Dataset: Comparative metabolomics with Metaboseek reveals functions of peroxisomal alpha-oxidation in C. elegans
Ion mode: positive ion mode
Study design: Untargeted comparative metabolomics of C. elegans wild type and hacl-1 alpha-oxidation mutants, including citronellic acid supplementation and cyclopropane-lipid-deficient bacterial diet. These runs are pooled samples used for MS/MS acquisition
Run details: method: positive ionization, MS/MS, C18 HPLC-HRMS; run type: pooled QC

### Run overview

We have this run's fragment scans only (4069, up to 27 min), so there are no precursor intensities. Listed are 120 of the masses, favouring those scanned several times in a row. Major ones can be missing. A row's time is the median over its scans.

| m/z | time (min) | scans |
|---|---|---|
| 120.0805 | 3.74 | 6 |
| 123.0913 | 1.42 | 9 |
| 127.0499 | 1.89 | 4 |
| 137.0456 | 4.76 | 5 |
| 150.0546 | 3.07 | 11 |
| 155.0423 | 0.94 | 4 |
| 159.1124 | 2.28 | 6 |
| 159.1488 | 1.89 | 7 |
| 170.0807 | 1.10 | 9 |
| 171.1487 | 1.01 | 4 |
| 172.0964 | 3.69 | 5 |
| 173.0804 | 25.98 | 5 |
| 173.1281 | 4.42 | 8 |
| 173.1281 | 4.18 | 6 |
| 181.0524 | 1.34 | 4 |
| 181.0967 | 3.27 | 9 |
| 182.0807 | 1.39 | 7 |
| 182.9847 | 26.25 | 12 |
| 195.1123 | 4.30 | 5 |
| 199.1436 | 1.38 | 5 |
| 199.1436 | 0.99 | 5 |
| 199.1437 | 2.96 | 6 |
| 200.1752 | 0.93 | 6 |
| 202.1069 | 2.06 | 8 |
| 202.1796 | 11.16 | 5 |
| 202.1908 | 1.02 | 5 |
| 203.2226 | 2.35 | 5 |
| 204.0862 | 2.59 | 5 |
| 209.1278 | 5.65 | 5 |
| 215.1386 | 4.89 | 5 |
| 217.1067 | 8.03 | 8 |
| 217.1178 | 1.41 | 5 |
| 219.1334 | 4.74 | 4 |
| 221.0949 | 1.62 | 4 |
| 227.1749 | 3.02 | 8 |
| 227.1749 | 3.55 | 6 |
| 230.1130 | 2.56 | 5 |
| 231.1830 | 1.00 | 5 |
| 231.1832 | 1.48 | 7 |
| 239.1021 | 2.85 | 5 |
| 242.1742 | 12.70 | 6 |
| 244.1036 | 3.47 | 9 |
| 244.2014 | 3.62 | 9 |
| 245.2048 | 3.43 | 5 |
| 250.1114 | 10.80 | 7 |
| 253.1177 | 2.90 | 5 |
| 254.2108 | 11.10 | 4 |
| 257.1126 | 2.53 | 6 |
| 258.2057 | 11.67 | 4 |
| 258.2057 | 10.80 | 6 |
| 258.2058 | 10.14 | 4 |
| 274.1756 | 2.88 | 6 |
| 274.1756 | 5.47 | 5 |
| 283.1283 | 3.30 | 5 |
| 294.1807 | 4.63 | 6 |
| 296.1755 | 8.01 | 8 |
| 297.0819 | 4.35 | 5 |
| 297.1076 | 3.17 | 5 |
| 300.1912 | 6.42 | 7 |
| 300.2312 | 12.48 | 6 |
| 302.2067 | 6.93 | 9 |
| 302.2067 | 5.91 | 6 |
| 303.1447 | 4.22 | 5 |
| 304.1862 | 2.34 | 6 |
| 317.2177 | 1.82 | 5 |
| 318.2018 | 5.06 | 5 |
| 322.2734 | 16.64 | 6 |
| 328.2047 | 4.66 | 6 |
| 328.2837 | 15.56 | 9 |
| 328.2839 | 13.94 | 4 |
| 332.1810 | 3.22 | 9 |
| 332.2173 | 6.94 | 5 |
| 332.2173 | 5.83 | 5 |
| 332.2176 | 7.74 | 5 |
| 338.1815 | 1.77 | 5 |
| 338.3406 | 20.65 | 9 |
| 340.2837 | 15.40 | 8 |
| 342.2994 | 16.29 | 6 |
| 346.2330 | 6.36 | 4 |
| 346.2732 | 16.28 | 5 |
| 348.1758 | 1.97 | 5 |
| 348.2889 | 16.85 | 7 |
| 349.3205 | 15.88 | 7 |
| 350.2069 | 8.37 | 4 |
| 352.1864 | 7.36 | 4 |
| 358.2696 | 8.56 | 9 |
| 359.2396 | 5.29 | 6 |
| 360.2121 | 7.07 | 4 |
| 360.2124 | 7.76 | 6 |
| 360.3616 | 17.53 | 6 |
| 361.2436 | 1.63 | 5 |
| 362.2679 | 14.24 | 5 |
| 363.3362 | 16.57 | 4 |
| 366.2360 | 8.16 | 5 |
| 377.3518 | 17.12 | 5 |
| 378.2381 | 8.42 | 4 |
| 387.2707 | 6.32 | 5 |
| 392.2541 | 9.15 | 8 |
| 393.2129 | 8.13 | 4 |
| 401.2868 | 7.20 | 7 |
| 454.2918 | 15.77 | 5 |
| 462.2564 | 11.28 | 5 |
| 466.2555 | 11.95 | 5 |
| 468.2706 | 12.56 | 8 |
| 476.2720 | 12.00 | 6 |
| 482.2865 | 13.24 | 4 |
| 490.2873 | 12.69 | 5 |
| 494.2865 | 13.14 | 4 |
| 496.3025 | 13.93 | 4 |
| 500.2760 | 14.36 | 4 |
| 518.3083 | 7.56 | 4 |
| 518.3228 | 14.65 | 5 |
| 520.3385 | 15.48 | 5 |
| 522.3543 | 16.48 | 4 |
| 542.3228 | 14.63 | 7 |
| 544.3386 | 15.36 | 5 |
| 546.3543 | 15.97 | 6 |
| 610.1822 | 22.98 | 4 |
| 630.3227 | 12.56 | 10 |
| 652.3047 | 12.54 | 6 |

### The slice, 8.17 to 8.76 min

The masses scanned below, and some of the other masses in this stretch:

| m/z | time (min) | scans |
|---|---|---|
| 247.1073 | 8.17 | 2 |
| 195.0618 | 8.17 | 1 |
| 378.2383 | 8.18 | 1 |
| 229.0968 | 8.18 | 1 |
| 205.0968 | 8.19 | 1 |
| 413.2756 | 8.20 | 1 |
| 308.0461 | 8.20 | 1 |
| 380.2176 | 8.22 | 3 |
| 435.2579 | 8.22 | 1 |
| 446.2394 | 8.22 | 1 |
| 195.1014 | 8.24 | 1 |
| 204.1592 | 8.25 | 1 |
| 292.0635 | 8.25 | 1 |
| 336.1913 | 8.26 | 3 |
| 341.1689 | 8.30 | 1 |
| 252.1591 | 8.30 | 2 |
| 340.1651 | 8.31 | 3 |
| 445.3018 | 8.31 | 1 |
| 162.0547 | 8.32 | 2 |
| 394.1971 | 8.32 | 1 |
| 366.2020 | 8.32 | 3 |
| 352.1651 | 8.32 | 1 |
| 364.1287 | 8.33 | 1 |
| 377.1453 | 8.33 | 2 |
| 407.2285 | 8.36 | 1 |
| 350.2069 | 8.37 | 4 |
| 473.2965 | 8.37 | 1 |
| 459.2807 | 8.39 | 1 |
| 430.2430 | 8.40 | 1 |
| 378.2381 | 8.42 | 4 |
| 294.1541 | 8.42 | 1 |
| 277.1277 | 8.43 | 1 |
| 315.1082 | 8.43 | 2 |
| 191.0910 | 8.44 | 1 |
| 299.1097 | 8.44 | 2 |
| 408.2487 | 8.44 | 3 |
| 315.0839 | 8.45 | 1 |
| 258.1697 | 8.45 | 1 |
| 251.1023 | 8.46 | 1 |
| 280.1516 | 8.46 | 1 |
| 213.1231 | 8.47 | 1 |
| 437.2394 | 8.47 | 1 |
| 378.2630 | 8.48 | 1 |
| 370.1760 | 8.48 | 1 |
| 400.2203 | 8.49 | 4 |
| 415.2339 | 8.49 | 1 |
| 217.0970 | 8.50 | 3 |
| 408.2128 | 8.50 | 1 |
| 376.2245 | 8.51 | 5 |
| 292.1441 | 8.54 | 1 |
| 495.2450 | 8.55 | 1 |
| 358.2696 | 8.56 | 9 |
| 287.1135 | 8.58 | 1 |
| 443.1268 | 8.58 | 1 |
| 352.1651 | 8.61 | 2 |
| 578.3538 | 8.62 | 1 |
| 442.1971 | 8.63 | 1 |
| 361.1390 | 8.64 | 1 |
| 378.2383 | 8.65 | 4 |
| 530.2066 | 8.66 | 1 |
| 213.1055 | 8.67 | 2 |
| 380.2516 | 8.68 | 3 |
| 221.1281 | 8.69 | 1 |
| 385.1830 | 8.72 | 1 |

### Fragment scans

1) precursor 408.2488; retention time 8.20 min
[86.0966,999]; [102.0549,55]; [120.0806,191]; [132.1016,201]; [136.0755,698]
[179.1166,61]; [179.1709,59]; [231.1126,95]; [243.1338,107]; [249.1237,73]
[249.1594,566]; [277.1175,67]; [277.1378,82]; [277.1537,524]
Assigned product ions: 249.1594 C14H21N2O2+, 136.0755 C8H10NO+, 86.0966 C5H12N+. Tentatively Tyr-Leu-Ile, CCC(C)C(NC(=O)C(CC(C)C)NC(=O)C(N)Cc1ccc(O)cc1)C(=O)O or a related isomer (C21H33N3O5, [M+H]+).
Chance of each structure for C21H33N3O5 [M+H]+:
- Tyr-Leu-Leu, CC(C)CC(NC(=O)C(CC(C)C)NC(=O)C(N)Cc1ccc(O)cc1)C(=O)O, p=0.04
- Tyr-Leu-Ile, CCC(C)C(NC(=O)C(CC(C)C)NC(=O)C(N)Cc1ccc(O)cc1)C(=O)O, p=0.04
- Neurotensin 11-13, CCC(C)C(NC(=O)C(N)Cc1ccc(O)cc1)C(=O)NC(CC(C)C)C(=O)O, p=0.03
- Leu-Tyr-Ile, CCC(C)C(NC(=O)C(Cc1ccc(O)cc1)NC(=O)C(N)CC(C)C)C(=O)O, p=0.03
- not listed, p=0.86

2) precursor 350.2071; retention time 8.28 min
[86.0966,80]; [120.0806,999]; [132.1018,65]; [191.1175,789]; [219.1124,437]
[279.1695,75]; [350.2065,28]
Peaks explained: 279.1695 C15H23N2O3+, 219.1124 C12H15N2O2+, 191.1175 C11H15N2O+, 132.1018 C6H14NO2+, 120.0806 C8H10N+, 86.0966 C5H12N+. C18H28N3O4+; most likely C18H27N3O4 as [M+H]+. No structure assigned.
Chance of each structure for C18H27N3O4 [M+H]+:
- Ala-Phe-Leu, CC(C)CC(NC(=O)C(Cc1ccccc1)NC(=O)C(C)N)C(=O)O, p=0.16
- Ala-Phe-Ile, CCC(C)C(NC(=O)C(Cc1ccccc1)NC(=O)C(C)N)C(=O)O, p=0.12
- not listed, p=0.72

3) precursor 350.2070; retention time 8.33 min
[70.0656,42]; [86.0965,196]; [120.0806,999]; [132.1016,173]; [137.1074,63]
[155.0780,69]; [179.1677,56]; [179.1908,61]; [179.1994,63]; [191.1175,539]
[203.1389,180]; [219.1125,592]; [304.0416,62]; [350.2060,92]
Fragments: 219.1125 C12H15N2O2+, 203.1389 C9H19N2O3+, 191.1175 C11H15N2O+, 132.1016 C6H14NO2+, 120.0806 C8H10N+, 86.0965 C5H12N+. C18H28N3O4+; most likely C18H27N3O4 as [M+H]+. No structure assigned.
Chance of each structure for C18H27N3O4 [M+H]+:
- Ala-Phe-Leu, CC(C)CC(NC(=O)C(Cc1ccccc1)NC(=O)C(C)N)C(=O)O, p=0.16
- Ala-Phe-Ile, CCC(C)C(NC(=O)C(Cc1ccccc1)NC(=O)C(C)N)C(=O)O, p=0.12
- not listed, p=0.72

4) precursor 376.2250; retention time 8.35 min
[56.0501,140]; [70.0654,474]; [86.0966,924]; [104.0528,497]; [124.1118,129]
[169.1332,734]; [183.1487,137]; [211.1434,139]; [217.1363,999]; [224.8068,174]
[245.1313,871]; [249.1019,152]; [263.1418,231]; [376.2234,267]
Tentative formulas, best first: C17H34N3O4S+, score 0.11. Fragments with one fitting formula: 169.1332 C9H17N2O+, 124.1118 C8H14N+, 86.0966 C5H12N+, 70.0654 C4H8N+. Possible markers: 86.0966 (leucine or isoleucine immonium), 70.0654 (proline immonium).

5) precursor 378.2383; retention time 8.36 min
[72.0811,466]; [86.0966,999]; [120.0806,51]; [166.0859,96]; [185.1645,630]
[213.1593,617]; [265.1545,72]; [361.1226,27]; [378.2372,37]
Fragments: 213.1593 C11H21N2O2+, 185.1645 C10H21N2O+, 86.0966 C5H12N+, 72.0811 C4H10N+. C20H32N3O4+; most likely C20H31N3O4 as [M+H]+. No structure assigned.
Chance of each structure for C20H31N3O4 [M+H]+:
- Ile-Val-Phe, CCC(C)C(N)C(=O)NC(C(=O)NC(Cc1ccccc1)C(=O)O)C(C)C, p=0.44
- Leu-Val-Phe, CC(C)CC(N)C(=O)NC(C(=O)NC(Cc1ccccc1)C(=O)O)C(C)C, p=0.04
- Val-Ile-Phe, CCC(C)C(NC(=O)C(N)C(C)C)C(=O)NC(Cc1ccccc1)C(=O)O, p=0.03
- not listed, p=0.49

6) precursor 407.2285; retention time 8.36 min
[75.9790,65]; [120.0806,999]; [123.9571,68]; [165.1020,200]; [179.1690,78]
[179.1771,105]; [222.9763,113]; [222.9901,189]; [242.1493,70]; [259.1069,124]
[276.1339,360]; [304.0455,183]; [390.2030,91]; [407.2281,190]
Ion formula probably C20H31N4O5+. This ion alone may not settle the call.

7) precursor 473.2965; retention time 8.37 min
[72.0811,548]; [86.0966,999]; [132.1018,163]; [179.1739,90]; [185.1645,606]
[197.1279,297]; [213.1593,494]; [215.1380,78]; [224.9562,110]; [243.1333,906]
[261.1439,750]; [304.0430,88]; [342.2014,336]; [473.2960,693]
Fragment formulas: 261.1439 C11H21N2O5+, 243.1333 C11H19N2O4+, 86.0966 C5H12N+. C22H41N4O7+; most likely C22H40N4O7 as [M+H]+. No structure assigned.

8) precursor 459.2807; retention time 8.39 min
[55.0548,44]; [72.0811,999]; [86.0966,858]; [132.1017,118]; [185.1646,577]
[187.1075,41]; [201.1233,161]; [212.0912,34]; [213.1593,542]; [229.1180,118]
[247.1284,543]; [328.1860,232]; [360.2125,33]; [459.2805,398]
Peaks explained: 185.1646 C10H21N2O+, 86.0966 C5H12N+, 72.0811 C4H10N+. C21H39N4O7+; most likely C21H38N4O7 as [M+H]+. No structure assigned. Class: Polypeptides.

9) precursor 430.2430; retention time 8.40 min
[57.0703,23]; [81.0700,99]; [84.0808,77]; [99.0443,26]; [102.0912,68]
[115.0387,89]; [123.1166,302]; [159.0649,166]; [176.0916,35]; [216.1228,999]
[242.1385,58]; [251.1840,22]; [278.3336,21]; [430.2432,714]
Likely COC(=O)CCC(=O)OCCN1C(C)(C)CC(OC(=O)CCC(=O)OC)CC1(C)C (C21H35NO8, [M+H]+). Class: Carboxylic acids and derivatives.
Chance of each structure for C21H35NO8 [M+H]+:
- COC(=O)CCC(=O)OCCN1C(C)(C)CC(OC(=O)CCC(=O)OC)CC1(C)C, p=0.77
- not listed, p=0.23

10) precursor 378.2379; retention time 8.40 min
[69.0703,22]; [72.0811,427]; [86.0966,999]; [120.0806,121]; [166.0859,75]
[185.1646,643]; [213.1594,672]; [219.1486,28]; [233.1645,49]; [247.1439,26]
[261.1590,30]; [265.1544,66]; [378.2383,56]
C20H32N3O4+; most likely C20H31N3O4 as [M+H]+. No structure assigned. Class: Polypeptides.
Chance of each structure for C20H31N3O4 [M+H]+:
- Ile-Val-Phe, CCC(C)C(N)C(=O)NC(C(=O)NC(Cc1ccccc1)C(=O)O)C(C)C, p=0.44
- Leu-Val-Phe, CC(C)CC(N)C(=O)NC(C(=O)NC(Cc1ccccc1)C(=O)O)C(C)C, p=0.04
- Val-Ile-Phe, CCC(C)C(NC(=O)C(N)C(C)C)C(=O)NC(Cc1ccccc1)C(=O)O, p=0.03
- not listed, p=0.49

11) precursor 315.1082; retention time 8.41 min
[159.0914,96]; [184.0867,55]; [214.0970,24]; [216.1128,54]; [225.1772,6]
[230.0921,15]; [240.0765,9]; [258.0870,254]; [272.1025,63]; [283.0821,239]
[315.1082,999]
C15H15N4O4+; most likely C15H14N4O4 as [M+H]+. No structure assigned. Class: Pteridines and derivatives.

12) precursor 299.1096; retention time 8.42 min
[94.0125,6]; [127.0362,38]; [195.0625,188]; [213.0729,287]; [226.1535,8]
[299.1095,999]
Peaks explained: 213.0729 C8H14NaO5+, 195.0625 C8H12NaO4+, 127.0362 C4H8NaO3+. Likely 3R-[3R-(3R-Hydroxybutyryloxy)-butyryloxy)buteric acid, CC(O)CC(=O)OC(C)CC(=O)OC(C)CC(=O)O (C12H20O7, [M+Na]+).
Chance of each structure for C12H20O7 [M+Na]+:
- 3R-[3R-(3R-Hydroxybutyryloxy)-butyryloxy)buteric acid, CC(O)CC(=O)OC(C)CC(=O)OC(C)CC(=O)O, p=0.71
- not listed, p=0.29

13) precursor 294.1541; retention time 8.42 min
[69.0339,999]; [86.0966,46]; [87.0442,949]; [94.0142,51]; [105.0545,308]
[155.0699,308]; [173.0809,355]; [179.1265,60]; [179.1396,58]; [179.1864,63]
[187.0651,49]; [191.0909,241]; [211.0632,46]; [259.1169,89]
Appears at about the same time as scan 12, and together they fit one molecule, C12H20O7, as [M+Na]+ there and [M+NH4]+ here. Peaks explained: 87.0442 C4H7O2+, 69.0339 C4H5O+. Tentatively 3R-[3R-(3R-Hydroxybutyryloxy)-butyryloxy)buteric acid, CC(O)CC(=O)OC(C)CC(=O)OC(C)CC(=O)O (C12H20O7, [M+NH4]+).
Chance of each structure for C12H20O7 [M+NH4]+:
- 3R-[3R-(3R-Hydroxybutyryloxy)-butyryloxy)buteric acid, CC(O)CC(=O)OC(C)CC(=O)OC(C)CC(=O)O, p=0.70
- 2-[3-(4-hydroxybutanoyloxy)butanoyloxy]butanoic acid, CCC(OC(=O)CC(C)OC(=O)CCCO)C(=O)O, p=0.04
- not listed, p=0.26

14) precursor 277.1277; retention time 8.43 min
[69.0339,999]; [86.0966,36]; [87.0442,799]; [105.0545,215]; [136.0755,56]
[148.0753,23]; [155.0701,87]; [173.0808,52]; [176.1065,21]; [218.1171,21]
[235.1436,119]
Elutes with scan 12, and together they fit one molecule, C12H20O7, as [M+Na]+ there and [M+H]+ here. Assigned ions: 105.0545 C4H9O3+, 87.0442 C4H7O2+, 69.0339 C4H5O+. Likely 3R-[3R-(3R-Hydroxybutyryloxy)-butyryloxy)buteric acid, CC(O)CC(=O)OC(C)CC(=O)OC(C)CC(=O)O (C12H20O7, [M+H]+).
Chance of each structure for C12H20O7 [M+H]+:
- 3R-[3R-(3R-Hydroxybutyryloxy)-butyryloxy)buteric acid, CC(O)CC(=O)OC(C)CC(=O)OC(C)CC(=O)O, p=0.75
- not listed, p=0.25

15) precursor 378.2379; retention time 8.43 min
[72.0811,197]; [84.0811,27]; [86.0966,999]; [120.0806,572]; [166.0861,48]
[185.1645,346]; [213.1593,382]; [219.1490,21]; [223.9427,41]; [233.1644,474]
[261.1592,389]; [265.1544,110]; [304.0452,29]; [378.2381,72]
Fragment formulas: 233.1644 C14H21N2O+, 120.0806 C8H10N+, 86.0966 C5H12N+. C20H32N3O4+; most likely C20H31N3O4 as [M+H]+. No structure assigned.
Chance of each structure for C20H31N3O4 [M+H]+:
- Ile-Phe-Val, CCC(C)C(N)C(=O)NC(Cc1ccccc1)C(=O)NC(C(=O)O)C(C)C, p=0.23
- Leu-Phe-Val, CC(C)CC(N)C(=O)NC(Cc1ccccc1)C(=O)NC(C(=O)O)C(C)C, p=0.05
- Leu-Val-Phe, CC(C)CC(N)C(=O)NC(C(=O)NC(Cc1ccccc1)C(=O)O)C(C)C, p=0.04
- not listed, p=0.68

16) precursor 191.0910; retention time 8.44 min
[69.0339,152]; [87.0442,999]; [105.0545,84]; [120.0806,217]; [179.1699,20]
Tentative formulas, best first: C8H15O5+, score 0.64. Top candidate: [M+H]+ of C8H14O5. Under C8H15O5+: peaks explained: 105.0545 C4H9O3+, 87.0442 C4H7O2+, 69.0339 C4H5O+.

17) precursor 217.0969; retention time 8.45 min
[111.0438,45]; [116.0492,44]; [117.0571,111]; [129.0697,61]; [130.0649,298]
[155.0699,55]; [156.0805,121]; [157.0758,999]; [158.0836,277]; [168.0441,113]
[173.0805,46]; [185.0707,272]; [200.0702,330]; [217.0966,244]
Assigned product ions: 200.0702 C12H10NO2+, 185.0707 C11H9N2O+, 168.0441 C11H6NO+, 157.0758 C10H9N2+, 156.0805 C11H10N+, 130.0649 C9H8N+. The ion is C12H13N2O2+.
Chance of each structure for C12H14N2O3 [M+H-H2O]+:
- methyl 2-amino-3-hydroxy-3-(1H-indol-3-yl)propanoate, COC(=O)C(N)C(O)c1c[nH]c2ccccc12, p=0.13
- not listed, p=0.87

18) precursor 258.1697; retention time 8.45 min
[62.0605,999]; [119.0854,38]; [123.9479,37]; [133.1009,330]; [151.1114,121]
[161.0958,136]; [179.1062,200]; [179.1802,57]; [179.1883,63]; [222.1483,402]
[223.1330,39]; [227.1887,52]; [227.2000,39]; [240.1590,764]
Fragments: 240.1590 C13H22NO3+, 222.1483 C13H20NO2+, 62.0605 C2H8NO+. C13H24NO4+; most likely C13H23NO4 as [M+H]+. No structure assigned.

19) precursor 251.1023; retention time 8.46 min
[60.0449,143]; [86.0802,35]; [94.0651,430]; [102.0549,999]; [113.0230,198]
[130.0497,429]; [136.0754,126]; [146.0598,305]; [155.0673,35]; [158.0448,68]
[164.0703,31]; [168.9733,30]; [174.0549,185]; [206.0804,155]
Fragments: 146.0598 C9H8NO+, 130.0497 C5H8NO3+, 102.0549 C4H8NO2+, 94.0651 C6H8N+. Tentatively methyl 4-(2-aminophenyl)-2-formamido-4-oxobutanoate, COC(=O)C(CC(=O)c1ccccc1N)NC=O or a related isomer (C12H14N2O4, [M+H]+). Class: Carboxylic acids and derivatives.
Chance of each structure for C12H14N2O4 [M+H]+:
- methyl 4-(2-aminophenyl)-2-formamido-4-oxobutanoate, COC(=O)C(CC(=O)c1ccccc1N)NC=O, p=0.34
- not listed, p=0.66

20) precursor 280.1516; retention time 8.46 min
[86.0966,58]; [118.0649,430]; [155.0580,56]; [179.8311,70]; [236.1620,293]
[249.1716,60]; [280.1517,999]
Appears at about the same time as scan 18, and together they fit one molecule, C13H23NO4, as [M+H]+ there and [M+Na]+ here. The ion is then C13H23NNaO4+.

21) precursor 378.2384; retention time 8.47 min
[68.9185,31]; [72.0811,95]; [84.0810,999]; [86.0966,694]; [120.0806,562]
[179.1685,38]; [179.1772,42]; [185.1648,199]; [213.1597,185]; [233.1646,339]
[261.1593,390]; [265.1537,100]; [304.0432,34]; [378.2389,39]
Fragment formulas: 261.1593 C15H21N2O2+, 120.0806 C8H10N+, 86.0966 C5H12N+, 84.0810 C5H10N+. C20H32N3O4+; most likely C20H31N3O4 as [M+H]+. No structure assigned.
Chance of each structure for C20H31N3O4 [M+H]+:
- Ile-Phe-Val, CCC(C)C(N)C(=O)NC(Cc1ccccc1)C(=O)NC(C(=O)O)C(C)C, p=0.23
- Leu-Phe-Val, CC(C)CC(N)C(=O)NC(Cc1ccccc1)C(=O)NC(C(=O)O)C(C)C, p=0.05
- Leu-Val-Phe, CC(C)CC(N)C(=O)NC(C(=O)NC(Cc1ccccc1)C(=O)O)C(C)C, p=0.04
- not listed, p=0.68

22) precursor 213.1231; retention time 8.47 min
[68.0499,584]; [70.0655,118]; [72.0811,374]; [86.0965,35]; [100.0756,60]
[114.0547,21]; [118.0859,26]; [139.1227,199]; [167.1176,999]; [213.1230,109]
Fragment formulas: 167.1176 C9H15N2O+, 68.0499 C4H6N+. C10H17N2O3+; most likely C10H16N2O3 as [M+H]+. No structure assigned. Class: Carboxylic acids and derivatives.
Chance of each structure for C10H16N2O3 [M+H]+:
- CC(C)C(NC(=O)C1CCC=N1)C(=O)O (in silico), p=0.14
- not listed, p=0.86

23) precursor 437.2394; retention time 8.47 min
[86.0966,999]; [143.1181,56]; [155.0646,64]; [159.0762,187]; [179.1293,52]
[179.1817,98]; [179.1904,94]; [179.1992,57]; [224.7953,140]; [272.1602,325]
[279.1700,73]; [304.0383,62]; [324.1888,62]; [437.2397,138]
Fragments with one fitting formula: 159.0762 C6H11N2O3+, 86.0966 C5H12N+. Possible markers: 86.0966 (leucine or isoleucine immonium).

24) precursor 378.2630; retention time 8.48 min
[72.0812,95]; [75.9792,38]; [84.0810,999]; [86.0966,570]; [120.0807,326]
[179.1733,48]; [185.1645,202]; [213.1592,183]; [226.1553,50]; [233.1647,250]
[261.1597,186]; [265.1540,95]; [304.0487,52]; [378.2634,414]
Assigned product ions: 86.0966 C5H12N+, 84.0810 C5H10N+. C22H36NO4+; most likely C22H35NO4 as [M+H]+. No structure assigned.

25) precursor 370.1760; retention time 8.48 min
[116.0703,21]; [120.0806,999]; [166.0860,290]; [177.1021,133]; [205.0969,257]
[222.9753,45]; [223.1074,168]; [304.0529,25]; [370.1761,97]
Assigned product ions: 223.1074 C11H15N2O3+, 205.0969 C11H13N2O2+, 166.0860 C9H12NO2+, 120.0806 C8H10N+. [M+H]+ of C20H23N3O4; probably Phe-Gly-Phe, NC(Cc1ccccc1)C(=O)NCC(=O)NC(Cc1ccccc1)C(=O)O or a near isomer.

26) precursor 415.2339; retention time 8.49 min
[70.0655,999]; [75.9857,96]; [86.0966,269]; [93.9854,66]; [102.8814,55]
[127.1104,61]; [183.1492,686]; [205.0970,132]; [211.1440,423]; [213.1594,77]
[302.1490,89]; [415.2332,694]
Assigned product ions: 211.1440 C11H19N2O2+, 183.1492 C10H19N2O+, 70.0655 C4H8N+. C22H31N4O4+; most likely C22H30N4O4 as [M+H]+. No structure assigned.
Chance of each structure for C22H30N4O4 [M+H]+:
- CC(C)CC(NC(=O)C1CCCN1)C(=O)NC(Cc1c[nH]c2ccccc12)C(=O)O, p=0.23
- CCC(C)C(NC(=O)C1CCCN1)C(=O)NC(Cc1c[nH]c2ccccc12)C(=O)O, p=0.10
- not listed, p=0.67

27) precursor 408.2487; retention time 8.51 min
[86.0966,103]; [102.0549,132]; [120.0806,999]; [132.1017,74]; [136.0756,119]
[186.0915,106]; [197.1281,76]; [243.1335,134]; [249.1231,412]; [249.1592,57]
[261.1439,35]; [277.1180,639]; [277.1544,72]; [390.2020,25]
Assigned ions: 277.1180 C14H17N2O4+, 249.1231 C13H17N2O3+, 243.1335 C11H19N2O4+, 120.0806 C8H10N+. C21H34N3O5+; most likely C21H33N3O5 as [M+H]+. No structure assigned.

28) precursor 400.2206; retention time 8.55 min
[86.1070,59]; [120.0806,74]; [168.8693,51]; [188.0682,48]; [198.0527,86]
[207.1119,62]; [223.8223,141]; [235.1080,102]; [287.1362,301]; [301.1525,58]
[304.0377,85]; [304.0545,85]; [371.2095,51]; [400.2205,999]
Appears at about the same time as scan 5, and the two masses fit one molecule, C20H31N3O4, as [M+H]+ there and [M+Na]+ here. So this ion is probably C20H31N3NaO4+.

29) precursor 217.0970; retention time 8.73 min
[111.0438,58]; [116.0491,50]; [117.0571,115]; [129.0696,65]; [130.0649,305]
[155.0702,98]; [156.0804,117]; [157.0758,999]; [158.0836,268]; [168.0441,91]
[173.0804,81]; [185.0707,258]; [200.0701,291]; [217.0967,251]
Assigned product ions: 200.0701 C12H10NO2+, 185.0707 C11H9N2O+, 168.0441 C11H6NO+, 157.0758 C10H9N2+, 156.0804 C11H10N+, 130.0649 C9H8N+. The ion is C12H13N2O2+.
Chance of each structure for C12H14N2O3 [M+H-H2O]+:
- methyl 2-amino-3-hydroxy-3-(1H-indol-3-yl)propanoate, COC(=O)C(N)C(O)c1c[nH]c2ccccc12, p=0.13
- not listed, p=0.87

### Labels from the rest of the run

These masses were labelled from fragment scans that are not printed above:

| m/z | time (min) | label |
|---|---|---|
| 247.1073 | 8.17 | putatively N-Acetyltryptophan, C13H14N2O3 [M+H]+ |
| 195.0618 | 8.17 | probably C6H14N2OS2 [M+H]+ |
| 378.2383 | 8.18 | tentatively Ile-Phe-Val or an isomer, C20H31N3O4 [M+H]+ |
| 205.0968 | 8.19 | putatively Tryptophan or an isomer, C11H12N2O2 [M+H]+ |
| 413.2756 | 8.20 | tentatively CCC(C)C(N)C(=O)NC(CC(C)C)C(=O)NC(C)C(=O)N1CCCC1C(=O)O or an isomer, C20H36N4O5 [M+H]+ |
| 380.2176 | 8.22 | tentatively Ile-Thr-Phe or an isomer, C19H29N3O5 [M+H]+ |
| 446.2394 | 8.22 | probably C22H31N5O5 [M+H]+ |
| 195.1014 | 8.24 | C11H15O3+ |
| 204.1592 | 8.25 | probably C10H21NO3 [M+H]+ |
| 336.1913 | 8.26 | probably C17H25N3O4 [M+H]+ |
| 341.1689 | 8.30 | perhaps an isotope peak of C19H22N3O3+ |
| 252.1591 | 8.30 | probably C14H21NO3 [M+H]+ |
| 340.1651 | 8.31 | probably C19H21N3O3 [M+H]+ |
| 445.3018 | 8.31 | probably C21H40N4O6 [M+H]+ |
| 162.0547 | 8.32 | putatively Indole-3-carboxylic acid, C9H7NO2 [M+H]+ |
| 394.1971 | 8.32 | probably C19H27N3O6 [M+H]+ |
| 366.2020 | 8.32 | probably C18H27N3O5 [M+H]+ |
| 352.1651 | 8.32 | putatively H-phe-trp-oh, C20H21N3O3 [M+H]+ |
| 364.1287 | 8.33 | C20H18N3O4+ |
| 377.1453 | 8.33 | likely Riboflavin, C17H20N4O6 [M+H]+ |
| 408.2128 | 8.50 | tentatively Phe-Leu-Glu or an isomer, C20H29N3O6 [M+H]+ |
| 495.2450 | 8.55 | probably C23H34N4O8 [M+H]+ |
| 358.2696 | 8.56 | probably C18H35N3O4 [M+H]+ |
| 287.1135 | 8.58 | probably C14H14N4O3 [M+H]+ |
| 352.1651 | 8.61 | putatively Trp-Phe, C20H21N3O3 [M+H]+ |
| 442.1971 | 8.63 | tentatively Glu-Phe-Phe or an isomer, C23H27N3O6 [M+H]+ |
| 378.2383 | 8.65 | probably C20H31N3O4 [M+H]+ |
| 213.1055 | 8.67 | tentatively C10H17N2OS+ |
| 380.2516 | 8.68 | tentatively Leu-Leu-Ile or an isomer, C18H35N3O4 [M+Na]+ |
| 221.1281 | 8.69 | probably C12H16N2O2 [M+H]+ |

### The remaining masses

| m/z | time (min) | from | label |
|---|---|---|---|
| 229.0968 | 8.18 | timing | probably [M+H-H2O]+ of the molecule that gives 247.1073 (putatively N-Acetyltryptophan) |
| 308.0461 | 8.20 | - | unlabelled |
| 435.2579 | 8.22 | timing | probably [M+Na]+ of the molecule that gives 413.2756 (C20H36N4O5) |
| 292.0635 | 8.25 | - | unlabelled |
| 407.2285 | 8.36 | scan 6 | tentatively C20H31N4O5+ |
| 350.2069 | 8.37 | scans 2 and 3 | probably C18H27N3O4 [M+H]+ |
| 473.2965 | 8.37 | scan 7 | probably C22H40N4O7 [M+H]+ |
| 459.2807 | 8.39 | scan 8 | probably C21H38N4O7 [M+H]+ |
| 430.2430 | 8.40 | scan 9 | likely COC(=O)CCC(=O)OCCN1C(C)(C)CC(OC(=O)CCC(=O)OC)CC1(C)C, C21H35NO8 [M+H]+, usually a lab contaminant |
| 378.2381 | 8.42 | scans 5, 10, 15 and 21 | probably C20H31N3O4 [M+H]+ |
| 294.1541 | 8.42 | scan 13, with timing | probably [M+NH4]+ of the molecule that gives 277.1277 (C12H20O7) |
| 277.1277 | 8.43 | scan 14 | likely 3R-[3R-(3R-Hydroxybutyryloxy)-butyryloxy)buteric acid, C12H20O7 [M+H]+ |
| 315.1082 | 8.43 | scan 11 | probably C15H14N4O4 [M+H]+ |
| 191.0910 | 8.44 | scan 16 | unlabelled |
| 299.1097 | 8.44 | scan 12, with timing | probably [M+Na]+ of the molecule that gives 277.1277 (C12H20O7) |
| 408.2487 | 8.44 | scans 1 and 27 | tentatively Tyr-Leu-Ile or an isomer, C21H33N3O5 [M+H]+ |
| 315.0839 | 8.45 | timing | probably [M+K]+ of the molecule that gives 277.1277 (C12H20O7) |
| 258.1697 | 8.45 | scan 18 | probably C13H23NO4 [M+H]+ |
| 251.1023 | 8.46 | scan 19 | tentatively methyl 4-(2-aminophenyl)-2-formamido-4-oxobutanoate or an isomer, C12H14N2O4 [M+H]+ |
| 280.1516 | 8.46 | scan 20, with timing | probably [M+Na]+ of the molecule that gives 258.1697 (C13H23NO4) |
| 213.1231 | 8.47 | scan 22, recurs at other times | probably C10H16N2O3 [M+H]+ (perhaps background, or a peak's tail) |
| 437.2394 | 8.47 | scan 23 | unlabelled |
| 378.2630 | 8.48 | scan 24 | probably C22H35NO4 [M+H]+ |
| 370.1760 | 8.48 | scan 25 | likely Phe-Gly-Phe or an isomer, C20H23N3O4 [M+H]+ |
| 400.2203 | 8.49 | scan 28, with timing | probably [M+Na]+ of the molecule that gives 378.2381 (C20H31N3O4) |
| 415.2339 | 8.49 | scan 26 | probably C22H30N4O4 [M+H]+ |
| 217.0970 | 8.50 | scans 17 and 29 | C12H13N2O2+ |
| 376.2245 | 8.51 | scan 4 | unlabelled |
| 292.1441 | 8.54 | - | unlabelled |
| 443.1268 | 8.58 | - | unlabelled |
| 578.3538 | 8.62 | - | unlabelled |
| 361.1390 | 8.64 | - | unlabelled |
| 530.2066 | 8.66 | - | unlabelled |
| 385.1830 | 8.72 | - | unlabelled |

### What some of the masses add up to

- At 8.17 min, 2 masses probably come from one molecule, putatively N-Acetyltryptophan (C13H14N2O3): 247.1073 [M+H]+ and 229.0968 [M+H-H2O]+.
- At 8.20 min, 2 masses probably come from one molecule, tentatively CCC(C)C(N)C(=O)NC(CC(C)C)C(=O)NC(C)C(=O)N1CCCC1C(=O)O or an isomer (C20H36N4O5): 413.2756 [M+H]+ and 435.2579 [M+Na]+.
- At 8.42 min, 2 masses probably come from one molecule, C20H31N3O4: 378.2381 [M+H]+ and 400.2203 [M+Na]+.
- At 8.43 min, 4 masses probably come from one molecule, likely 3R-[3R-(3R-Hydroxybutyryloxy)-butyryloxy)buteric acid (C12H20O7): 277.1277 [M+H]+, 299.1097 [M+Na]+, 294.1541 [M+NH4]+ and 315.0839 [M+K]+.
- At 8.45 min, 2 masses probably come from one molecule, C13H23NO4: 258.1697 [M+H]+ and 280.1516 [M+Na]+.